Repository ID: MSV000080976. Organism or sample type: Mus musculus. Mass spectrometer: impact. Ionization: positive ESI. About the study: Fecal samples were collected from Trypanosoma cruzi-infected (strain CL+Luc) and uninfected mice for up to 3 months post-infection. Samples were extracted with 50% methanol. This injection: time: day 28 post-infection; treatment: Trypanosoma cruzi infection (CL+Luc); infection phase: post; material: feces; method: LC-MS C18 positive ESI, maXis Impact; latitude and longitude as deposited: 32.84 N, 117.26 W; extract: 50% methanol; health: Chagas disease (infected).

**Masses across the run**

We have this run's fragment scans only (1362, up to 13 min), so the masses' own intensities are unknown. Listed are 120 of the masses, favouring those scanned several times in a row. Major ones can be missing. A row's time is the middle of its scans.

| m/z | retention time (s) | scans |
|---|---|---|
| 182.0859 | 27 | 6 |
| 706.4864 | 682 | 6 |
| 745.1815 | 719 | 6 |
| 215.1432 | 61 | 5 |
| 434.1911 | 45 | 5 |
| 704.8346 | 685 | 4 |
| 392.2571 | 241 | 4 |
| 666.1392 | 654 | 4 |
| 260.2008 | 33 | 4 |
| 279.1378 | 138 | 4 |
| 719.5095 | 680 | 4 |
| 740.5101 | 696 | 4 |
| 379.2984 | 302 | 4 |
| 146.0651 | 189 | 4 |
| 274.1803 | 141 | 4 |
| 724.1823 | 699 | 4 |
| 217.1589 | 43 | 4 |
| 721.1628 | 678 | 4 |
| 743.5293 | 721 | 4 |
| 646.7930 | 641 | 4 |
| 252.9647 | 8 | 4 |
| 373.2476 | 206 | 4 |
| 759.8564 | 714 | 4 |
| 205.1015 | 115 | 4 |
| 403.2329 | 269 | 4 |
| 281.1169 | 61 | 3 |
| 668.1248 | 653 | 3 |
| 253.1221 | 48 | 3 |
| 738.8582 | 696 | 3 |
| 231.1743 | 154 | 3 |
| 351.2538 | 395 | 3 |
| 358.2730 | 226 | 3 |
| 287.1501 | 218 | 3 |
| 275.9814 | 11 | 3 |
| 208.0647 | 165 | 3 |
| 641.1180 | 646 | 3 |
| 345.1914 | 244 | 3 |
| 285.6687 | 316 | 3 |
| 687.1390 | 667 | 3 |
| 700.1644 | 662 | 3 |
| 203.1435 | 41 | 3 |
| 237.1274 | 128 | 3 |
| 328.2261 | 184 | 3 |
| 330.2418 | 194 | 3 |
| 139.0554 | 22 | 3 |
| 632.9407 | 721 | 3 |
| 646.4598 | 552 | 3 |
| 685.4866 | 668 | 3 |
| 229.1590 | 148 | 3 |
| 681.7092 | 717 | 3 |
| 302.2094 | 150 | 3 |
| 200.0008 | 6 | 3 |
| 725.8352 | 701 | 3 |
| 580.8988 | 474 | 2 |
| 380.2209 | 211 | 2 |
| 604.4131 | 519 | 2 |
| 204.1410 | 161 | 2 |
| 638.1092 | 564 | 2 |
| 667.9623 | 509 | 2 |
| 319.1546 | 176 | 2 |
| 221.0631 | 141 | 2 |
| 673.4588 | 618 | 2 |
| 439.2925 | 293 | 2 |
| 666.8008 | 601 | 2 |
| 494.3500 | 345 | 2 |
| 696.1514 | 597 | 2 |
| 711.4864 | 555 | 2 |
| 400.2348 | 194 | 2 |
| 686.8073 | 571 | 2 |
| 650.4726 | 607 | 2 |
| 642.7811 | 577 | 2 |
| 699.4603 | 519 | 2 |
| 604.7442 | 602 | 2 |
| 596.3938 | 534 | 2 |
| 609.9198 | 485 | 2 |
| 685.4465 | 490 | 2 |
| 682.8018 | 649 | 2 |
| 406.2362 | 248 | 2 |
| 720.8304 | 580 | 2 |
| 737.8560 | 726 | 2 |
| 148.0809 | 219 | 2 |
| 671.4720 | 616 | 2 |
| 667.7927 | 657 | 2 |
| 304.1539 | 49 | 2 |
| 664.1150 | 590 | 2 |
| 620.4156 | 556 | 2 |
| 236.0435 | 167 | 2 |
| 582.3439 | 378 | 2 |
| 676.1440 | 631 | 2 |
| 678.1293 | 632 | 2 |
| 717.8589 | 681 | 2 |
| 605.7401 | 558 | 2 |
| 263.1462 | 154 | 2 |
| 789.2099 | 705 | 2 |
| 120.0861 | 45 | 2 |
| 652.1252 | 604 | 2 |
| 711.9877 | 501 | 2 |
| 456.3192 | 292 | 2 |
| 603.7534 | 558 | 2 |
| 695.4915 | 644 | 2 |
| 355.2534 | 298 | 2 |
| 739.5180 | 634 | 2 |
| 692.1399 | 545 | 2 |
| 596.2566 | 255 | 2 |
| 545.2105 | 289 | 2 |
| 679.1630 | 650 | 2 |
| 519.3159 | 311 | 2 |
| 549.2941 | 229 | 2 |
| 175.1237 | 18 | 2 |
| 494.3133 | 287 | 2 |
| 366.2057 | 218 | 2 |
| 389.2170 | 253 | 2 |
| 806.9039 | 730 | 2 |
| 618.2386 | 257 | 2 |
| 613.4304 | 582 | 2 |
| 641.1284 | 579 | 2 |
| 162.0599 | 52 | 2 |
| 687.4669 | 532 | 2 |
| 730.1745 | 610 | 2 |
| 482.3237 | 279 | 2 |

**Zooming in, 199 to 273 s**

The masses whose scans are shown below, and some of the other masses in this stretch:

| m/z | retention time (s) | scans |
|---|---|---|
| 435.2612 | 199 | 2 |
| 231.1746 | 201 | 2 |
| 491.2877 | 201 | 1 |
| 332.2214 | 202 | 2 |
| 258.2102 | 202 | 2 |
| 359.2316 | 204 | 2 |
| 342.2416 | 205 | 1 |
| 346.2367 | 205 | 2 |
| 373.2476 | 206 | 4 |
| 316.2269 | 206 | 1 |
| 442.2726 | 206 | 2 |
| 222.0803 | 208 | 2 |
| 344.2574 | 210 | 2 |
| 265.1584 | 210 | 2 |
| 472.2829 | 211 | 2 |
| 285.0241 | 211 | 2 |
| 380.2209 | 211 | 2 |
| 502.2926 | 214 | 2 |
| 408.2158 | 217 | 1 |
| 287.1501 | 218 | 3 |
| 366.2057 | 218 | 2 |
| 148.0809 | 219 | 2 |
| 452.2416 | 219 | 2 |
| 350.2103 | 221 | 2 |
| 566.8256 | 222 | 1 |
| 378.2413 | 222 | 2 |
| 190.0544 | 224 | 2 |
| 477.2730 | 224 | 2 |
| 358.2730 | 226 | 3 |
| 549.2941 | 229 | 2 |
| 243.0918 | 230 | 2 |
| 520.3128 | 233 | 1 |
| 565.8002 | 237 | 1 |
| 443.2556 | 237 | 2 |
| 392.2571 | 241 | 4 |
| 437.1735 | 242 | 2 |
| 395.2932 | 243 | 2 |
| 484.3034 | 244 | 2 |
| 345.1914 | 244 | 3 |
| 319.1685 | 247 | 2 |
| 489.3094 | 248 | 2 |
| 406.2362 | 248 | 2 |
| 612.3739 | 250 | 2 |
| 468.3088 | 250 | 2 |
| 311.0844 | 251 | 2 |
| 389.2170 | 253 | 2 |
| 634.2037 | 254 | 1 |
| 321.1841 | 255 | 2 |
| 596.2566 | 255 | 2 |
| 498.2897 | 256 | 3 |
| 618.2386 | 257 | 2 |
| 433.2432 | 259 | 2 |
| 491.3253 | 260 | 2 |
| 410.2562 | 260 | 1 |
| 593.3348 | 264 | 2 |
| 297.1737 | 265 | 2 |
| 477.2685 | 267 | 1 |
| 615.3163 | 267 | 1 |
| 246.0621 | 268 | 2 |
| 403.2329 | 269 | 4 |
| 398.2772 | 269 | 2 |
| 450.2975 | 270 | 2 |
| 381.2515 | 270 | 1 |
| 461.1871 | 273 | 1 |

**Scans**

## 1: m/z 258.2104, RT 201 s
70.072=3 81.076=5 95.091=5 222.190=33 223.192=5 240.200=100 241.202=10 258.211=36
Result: Losses from the precursor: H2O to 240.200, 2 H2O to 222.190.

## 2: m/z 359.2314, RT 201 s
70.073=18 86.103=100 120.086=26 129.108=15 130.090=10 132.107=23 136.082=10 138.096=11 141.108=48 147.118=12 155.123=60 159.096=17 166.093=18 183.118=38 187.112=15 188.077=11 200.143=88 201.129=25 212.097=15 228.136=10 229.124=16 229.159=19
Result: Best ion formula, uncertain: C16H31N4O5+. A better scan would help confirm this. Some main peaks are unassigned, so the spectrum may be mixed.

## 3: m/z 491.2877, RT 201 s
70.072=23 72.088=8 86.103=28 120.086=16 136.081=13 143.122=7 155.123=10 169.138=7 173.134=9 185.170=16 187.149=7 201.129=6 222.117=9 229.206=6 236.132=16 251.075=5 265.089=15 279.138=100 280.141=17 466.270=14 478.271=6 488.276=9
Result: The ion is C25H39N4O6+. A better scan would help confirm this.

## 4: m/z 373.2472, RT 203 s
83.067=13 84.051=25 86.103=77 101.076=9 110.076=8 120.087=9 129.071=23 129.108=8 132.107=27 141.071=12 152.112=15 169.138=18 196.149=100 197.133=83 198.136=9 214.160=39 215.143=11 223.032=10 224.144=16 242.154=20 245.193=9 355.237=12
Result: The ion is C17H33N4O5+. A better scan would help confirm this. Some main peaks are unassigned, so the spectrum may be mixed.

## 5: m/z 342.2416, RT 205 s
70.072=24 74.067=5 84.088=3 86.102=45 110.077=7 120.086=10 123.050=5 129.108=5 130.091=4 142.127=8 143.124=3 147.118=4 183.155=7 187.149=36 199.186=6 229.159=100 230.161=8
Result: C17H32N3O4+; most likely C17H31N3O4 as [M+H]+. No structure assigned. A better scan would help confirm this. Estimated probability 0.74.
Candidates for C17H31N3O4 [M+H]+, with the chance of each: diprotin A, CCC(C)C(N)C(=O)N1CCCC1C(=O)NC(C(=O)O)C(C)CC 6% | Leu-Pro-Ile, CCC(C)C(NC(=O)C1CCCN1C(=O)C(N)CC(C)C)C(=O)O 4% | other 90%
Annotated peaks: 187.149 C14H19+ | 229.159 C16H21O+

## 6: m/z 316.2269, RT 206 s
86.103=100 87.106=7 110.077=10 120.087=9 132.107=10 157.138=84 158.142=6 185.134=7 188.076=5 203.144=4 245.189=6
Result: C15H30N3O4+; most likely C15H29N3O4 as [M+H]+. No structure assigned. Some main peaks are unassigned, so the spectrum may be mixed.

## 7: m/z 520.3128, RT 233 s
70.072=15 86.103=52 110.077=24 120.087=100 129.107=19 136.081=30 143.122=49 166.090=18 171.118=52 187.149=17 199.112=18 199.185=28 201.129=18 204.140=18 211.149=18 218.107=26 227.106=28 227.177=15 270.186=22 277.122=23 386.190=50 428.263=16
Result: Best ion formula, uncertain: C25H46NO10+. The call may need more than this one scan.

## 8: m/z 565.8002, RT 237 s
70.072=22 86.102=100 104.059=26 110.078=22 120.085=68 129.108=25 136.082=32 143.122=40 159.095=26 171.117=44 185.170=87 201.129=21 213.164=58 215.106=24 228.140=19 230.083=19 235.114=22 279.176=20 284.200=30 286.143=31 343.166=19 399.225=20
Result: Unassigned.

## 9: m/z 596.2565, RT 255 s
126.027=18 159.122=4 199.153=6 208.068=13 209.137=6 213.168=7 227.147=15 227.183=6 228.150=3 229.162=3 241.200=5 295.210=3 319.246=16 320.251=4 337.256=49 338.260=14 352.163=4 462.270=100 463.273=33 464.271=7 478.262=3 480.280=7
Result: [M+H]+ of C26H45NO10S2; a weak lead is 3-Sulfocholyltaurine, CC(CCC(=O)NCCS(=O)(=O)O)C1CCC2C3C(O)CC4CC(OS(=O)(=O)O)CCC4(C)C3CC(O)C12C or something close to it. Estimated probability 0.53. Class: Steroids and steroid derivatives.
Candidates for C26H45NO10S2 [M+H]+, with the chance of each: 3-Sulfocholyltaurine, CC(CCC(=O)NCCS(=O)(=O)O)C1CCC2C3C(O)CC4CC(OS(=O)(=O)O)CCC4(C)C3CC(O)C12C 40% | CC(CCC(=O)NCCS(=O)(=O)O)C1CCC2C3C(OS(=O)(=O)O)CC4CC(O)CCC4(C)C3CC(O)C12C 13% | CC(CCC(=O)NCCS(=O)(=O)O)C1CCC2C3C(OS(=O)(=O)O)C(O)C4CC(O)CCC4(C)C3CCC12C 6% | other 41%
Annotated peaks: 159.122 C9H19S+ | 199.153 C12H23S+ | 209.137 C13H21S+ | 213.168 C13H25S+ | 227.147 C13H23OS+ | 241.200 C15H29S+

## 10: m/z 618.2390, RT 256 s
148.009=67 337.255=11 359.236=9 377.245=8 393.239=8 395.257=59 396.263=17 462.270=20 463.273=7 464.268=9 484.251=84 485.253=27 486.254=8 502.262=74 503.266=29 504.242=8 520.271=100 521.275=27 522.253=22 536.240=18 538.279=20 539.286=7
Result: Elutes with scan 9, and the two masses fit one molecule, C26H45NO10S2, as [M+H]+ there and [M+Na]+ here. So this ion is probably C26H45NNaO10S2+.
Annotated peaks: 539.286 C26H44NaO10+ loss of HNS2

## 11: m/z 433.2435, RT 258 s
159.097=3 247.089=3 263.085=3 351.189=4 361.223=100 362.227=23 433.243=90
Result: C19H38NaO9+; most likely C19H38O9 as [M+Na]+. No structure assigned. Estimated probability 0.71.
Candidates for C19H38O9 [M+Na]+, with the chance of each: CCCCOCCOCCOCCOCCOCCOCCOCCC(=O)O 23% | other 77%

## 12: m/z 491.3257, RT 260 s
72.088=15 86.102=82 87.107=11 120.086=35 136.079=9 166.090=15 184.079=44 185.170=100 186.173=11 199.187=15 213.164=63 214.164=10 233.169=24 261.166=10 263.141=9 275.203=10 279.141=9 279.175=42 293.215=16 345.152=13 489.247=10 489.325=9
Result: C26H43N4O5+; most likely C26H42N4O5 as [M+H]+. No structure assigned.

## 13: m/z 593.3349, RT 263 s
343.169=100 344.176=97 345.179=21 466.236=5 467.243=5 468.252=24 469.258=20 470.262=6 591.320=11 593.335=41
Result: C33H45N4O6+; most likely C33H44N4O6 as [M+H]+. No structure assigned. Estimated probability 0.88.
Candidates for C33H44N4O6 [M+H]+, with the chance of each: CCC1=C(C)C(=O)NC1CC1=NC(=Cc2[nH]c(CC3NC(=O)C(CC)C3C)c(C)c2CCC(=O)O)C(CCC(=O)O)=C1C (in silico) 12% | CCC=C(C)C(Cc1[nH]c(C=C2N=C(CC3NC(=O)C(C)=C3CC)C(C)=C2CCC(=O)O)c(CCC(=O)O)c1C)NC=O 4% | other 84%
Annotated peaks: 467.243 C28H35O6+ | 468.252 C26H34N3O5+ | 469.258 C28H37O6+ | 593.335 C33H45N4O6+ (precursor)

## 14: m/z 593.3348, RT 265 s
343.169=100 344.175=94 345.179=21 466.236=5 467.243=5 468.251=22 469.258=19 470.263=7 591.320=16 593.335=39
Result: C33H45N4O6+; most likely C33H44N4O6 as [M+H]+. No structure assigned. Estimated probability 0.88. Class: Tetrapyrroles and derivatives.
Candidates for C33H44N4O6 [M+H]+, with the chance of each: CCC1=C(C)C(=O)NC1CC1=NC(=Cc2[nH]c(CC3NC(=O)C(CC)C3C)c(C)c2CCC(=O)O)C(CCC(=O)O)=C1C (in silico) 12% | CCC=C(C)C(Cc1[nH]c(C=C2N=C(CC3NC(=O)C(C)=C3CC)C(C)=C2CCC(=O)O)c(CCC(=O)O)c1C)NC=O 4% | other 84%
Annotated peaks: 466.236 C26H32N3O5+ | 467.243 C28H35O6+ | 468.251 C26H34N3O5+ | 469.258 C28H37O6+ | 593.335 C33H45N4O6+ (precursor)

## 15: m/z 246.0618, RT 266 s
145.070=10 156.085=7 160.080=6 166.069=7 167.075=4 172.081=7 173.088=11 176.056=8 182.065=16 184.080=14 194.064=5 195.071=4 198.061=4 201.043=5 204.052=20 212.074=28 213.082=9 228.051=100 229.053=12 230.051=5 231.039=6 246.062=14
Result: Best ion formula, uncertain: C13H12NO2S+. A better scan would help confirm this.

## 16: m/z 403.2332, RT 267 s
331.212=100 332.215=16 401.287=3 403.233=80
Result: C18H36NaO8+; most likely C18H36O8 as [M+Na]+. No structure assigned. Estimated probability 0.85.

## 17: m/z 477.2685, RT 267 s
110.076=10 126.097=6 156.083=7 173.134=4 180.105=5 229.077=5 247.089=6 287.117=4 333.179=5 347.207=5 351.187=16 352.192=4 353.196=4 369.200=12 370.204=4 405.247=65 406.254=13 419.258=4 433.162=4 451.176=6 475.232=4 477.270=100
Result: Small ions: 173.134 C13H17+, 156.083 C11H10N+.

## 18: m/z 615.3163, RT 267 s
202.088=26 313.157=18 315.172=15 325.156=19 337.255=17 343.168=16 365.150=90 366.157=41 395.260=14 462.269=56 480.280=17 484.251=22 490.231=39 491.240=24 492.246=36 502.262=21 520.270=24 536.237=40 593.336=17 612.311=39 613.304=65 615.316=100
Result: Appears at about the same time as scan 13, and the two masses fit one molecule, C33H44N4O6, as [M+H]+ there and [M+Na]+ here. So this ion is probably C33H44N4NaO6+.
Annotated peaks: 202.088 C12H12NO2+ | 490.231 C26H33N3NaO5+ | 492.246 C26H35N3NaO5+ | 615.316 C33H44N4NaO6+ (precursor)

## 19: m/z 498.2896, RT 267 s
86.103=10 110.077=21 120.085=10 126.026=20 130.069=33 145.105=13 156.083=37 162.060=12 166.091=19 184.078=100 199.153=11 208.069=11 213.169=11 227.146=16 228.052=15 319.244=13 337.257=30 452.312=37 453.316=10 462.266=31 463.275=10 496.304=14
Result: Best ion formula, uncertain: C26H44NO6S+. Estimated probability 0.80.
Annotated peaks: 120.085 C5H14NS+ | 130.069 C6H12NS+ | 145.105 C8H17S+ | 156.083 C11H10N+ | 162.060 C6H12NO2S+ | 166.091 C6H16NO2S+ | 184.078 C12H10NO+ | 199.153 C12H23S+ | 213.169 C13H25S+ | 228.052 C9H10NO6+ | 319.244 C24H31+ | 462.266 C26H40NO4S+ loss of 2 H2O

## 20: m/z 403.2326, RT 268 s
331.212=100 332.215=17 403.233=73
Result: C18H36NaO8+; most likely C18H36O8 as [M+Na]+. No structure assigned. Estimated probability 0.85.

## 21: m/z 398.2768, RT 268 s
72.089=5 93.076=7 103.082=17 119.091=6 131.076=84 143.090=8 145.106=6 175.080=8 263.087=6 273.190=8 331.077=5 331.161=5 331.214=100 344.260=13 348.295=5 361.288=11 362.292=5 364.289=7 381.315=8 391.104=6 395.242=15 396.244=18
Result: Elutes with scan 16, and together they fit one molecule, C18H36O8, as [M+Na]+ there and [M+NH4]+ here. The ion is then C18H40NO8+.

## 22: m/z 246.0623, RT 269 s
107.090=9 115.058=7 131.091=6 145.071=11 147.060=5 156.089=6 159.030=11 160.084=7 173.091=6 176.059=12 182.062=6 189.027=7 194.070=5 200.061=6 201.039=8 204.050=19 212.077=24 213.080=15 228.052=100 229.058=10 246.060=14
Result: Candidate ion formulas, none certain: C9H12NO7+, score 0.80. The first would be C9H11NO7 as [M+H]+. Under C9H12NO7+: fragment formulas: 228.052 C9H10NO6+, 204.050 C7H10NO6+, 201.039 C8H9O6+, 159.030 C6H7O5+. Losses from the precursor: H2O to 228.052, C2H2O to 204.050.

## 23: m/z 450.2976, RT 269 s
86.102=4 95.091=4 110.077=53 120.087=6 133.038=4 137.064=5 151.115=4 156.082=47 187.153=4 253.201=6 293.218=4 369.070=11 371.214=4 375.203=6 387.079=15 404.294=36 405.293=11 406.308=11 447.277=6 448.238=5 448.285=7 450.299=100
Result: C24H40N3O5+; most likely C24H39N3O5 as [M+H]+. No structure assigned.

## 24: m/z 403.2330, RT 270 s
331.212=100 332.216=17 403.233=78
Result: C18H36NaO8+; most likely C18H36O8 as [M+Na]+. No structure assigned. Estimated probability 0.85.

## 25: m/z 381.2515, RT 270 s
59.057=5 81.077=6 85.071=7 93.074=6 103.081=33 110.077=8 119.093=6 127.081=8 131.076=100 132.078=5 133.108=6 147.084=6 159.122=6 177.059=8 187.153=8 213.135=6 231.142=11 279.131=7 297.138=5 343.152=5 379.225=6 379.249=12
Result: Comes out with scan 16, and together they fit one molecule, C18H36O8, as [M+Na]+ there and [M+H]+ here. The ion is then C18H37O8+.

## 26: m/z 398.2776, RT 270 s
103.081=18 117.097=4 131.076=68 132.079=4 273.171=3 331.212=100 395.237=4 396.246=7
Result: Appears at about the same time as scan 16, and together they fit one molecule, C18H36O8, as [M+Na]+ there and [M+NH4]+ here. So this ion is probably C18H40NO8+.
Annotated peaks: 331.212 C17H31O6+

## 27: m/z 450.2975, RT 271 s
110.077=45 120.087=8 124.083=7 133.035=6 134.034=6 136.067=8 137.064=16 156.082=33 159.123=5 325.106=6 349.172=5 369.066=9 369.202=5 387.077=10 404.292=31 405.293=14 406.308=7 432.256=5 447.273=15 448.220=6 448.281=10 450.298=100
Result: Best ion formula, uncertain: C24H40N3O5+. A better scan would help confirm this.

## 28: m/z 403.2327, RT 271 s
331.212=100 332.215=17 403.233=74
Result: C18H36NaO8+; most likely C18H36O8 as [M+Na]+. No structure assigned. Estimated probability 0.85.

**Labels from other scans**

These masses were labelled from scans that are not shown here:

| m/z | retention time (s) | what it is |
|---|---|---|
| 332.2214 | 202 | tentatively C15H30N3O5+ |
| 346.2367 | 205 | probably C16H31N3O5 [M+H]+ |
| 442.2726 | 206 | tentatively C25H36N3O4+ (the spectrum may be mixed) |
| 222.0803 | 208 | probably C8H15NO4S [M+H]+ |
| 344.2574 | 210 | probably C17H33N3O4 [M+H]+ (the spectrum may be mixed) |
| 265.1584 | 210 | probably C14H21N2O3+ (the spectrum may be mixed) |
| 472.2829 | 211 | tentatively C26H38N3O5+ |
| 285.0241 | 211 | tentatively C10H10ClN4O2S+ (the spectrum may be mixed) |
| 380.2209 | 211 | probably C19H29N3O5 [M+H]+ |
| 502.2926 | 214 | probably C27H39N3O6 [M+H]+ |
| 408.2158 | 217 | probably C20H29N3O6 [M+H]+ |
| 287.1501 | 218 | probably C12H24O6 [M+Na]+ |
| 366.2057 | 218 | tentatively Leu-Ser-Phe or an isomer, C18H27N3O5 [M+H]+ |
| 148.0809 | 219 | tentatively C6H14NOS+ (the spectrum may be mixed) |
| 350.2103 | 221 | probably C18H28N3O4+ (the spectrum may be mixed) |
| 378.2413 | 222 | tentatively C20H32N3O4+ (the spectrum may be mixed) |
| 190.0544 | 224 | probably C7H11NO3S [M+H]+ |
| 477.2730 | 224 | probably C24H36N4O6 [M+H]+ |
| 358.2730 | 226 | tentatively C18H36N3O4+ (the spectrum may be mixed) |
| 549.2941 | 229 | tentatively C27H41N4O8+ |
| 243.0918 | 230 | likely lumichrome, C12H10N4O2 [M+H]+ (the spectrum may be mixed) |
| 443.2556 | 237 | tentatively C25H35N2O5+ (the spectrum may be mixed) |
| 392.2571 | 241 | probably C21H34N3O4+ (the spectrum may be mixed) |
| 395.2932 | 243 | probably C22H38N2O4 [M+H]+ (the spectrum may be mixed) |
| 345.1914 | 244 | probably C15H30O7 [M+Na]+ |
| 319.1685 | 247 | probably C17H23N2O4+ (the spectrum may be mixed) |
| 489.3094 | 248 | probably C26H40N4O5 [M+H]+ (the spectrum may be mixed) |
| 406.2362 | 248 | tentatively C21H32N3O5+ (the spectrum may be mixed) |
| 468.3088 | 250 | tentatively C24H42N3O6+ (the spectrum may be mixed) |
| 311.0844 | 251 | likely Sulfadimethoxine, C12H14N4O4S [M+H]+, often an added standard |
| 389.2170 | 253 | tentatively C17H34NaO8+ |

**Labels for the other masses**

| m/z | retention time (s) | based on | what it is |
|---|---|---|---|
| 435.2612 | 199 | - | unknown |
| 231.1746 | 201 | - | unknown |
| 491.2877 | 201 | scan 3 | probably C25H39N4O6+ |
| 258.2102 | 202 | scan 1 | unknown |
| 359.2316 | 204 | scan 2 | tentatively C16H31N4O5+ (the spectrum may be mixed) |
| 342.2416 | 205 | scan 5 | probably C17H31N3O4 [M+H]+ |
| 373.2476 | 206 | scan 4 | probably C17H33N4O5+ (the spectrum may be mixed) |
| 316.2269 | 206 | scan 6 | probably C15H29N3O4 [M+H]+ (the spectrum may be mixed) |
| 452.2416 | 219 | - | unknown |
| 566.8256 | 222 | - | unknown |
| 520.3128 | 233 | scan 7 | tentatively C25H46NO10+ |
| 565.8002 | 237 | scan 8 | unknown |
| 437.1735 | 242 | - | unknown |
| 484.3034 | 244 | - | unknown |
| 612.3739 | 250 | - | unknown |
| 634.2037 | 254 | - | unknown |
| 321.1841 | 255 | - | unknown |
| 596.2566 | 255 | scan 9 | tentatively 3-Sulfocholyltaurine or an isomer, C26H45NO10S2 [M+H]+ |
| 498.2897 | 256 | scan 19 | tentatively C26H44NO6S+ |
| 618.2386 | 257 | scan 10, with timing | probably [M+Na]+ of the molecule that gives 596.2566 (tentatively 3-Sulfocholyltaurine or an isomer) |
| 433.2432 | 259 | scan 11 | probably C19H38O9 [M+Na]+ |
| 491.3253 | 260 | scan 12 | probably C26H42N4O5 [M+H]+ |
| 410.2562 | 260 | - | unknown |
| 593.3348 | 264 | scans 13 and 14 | probably C33H44N4O6 [M+H]+ |
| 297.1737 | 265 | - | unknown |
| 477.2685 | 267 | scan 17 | unknown |
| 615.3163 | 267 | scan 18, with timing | probably [M+Na]+ of the molecule that gives 593.3348 (C33H44N4O6) |
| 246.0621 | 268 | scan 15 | tentatively C13H12NO2S+ |
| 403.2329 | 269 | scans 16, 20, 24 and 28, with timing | probably [M+Na]+ of the molecule that gives 398.2772 (C18H36O8) |
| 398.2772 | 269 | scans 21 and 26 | probably C18H36O8 [M+NH4]+ |
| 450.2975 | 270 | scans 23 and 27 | probably C24H39N3O5 [M+H]+ |
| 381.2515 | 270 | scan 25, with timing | probably [M+H]+ of the molecule that gives 398.2772 (C18H36O8) |
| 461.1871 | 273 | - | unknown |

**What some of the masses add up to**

- At 255 s, 2 masses probably come from one molecule, tentatively 3-Sulfocholyltaurine or an isomer (C26H45NO10S2): 596.2566 [M+H]+ and 618.2386 [M+Na]+.
- At 264 s, 2 masses probably come from one molecule, C33H44N4O6: 593.3348 [M+H]+ and 615.3163 [M+Na]+.
- At 269 s, 3 masses probably come from one molecule, C18H36O8: 398.2772 [M+NH4]+, 381.2515 [M+H]+ and 403.2329 [M+Na]+.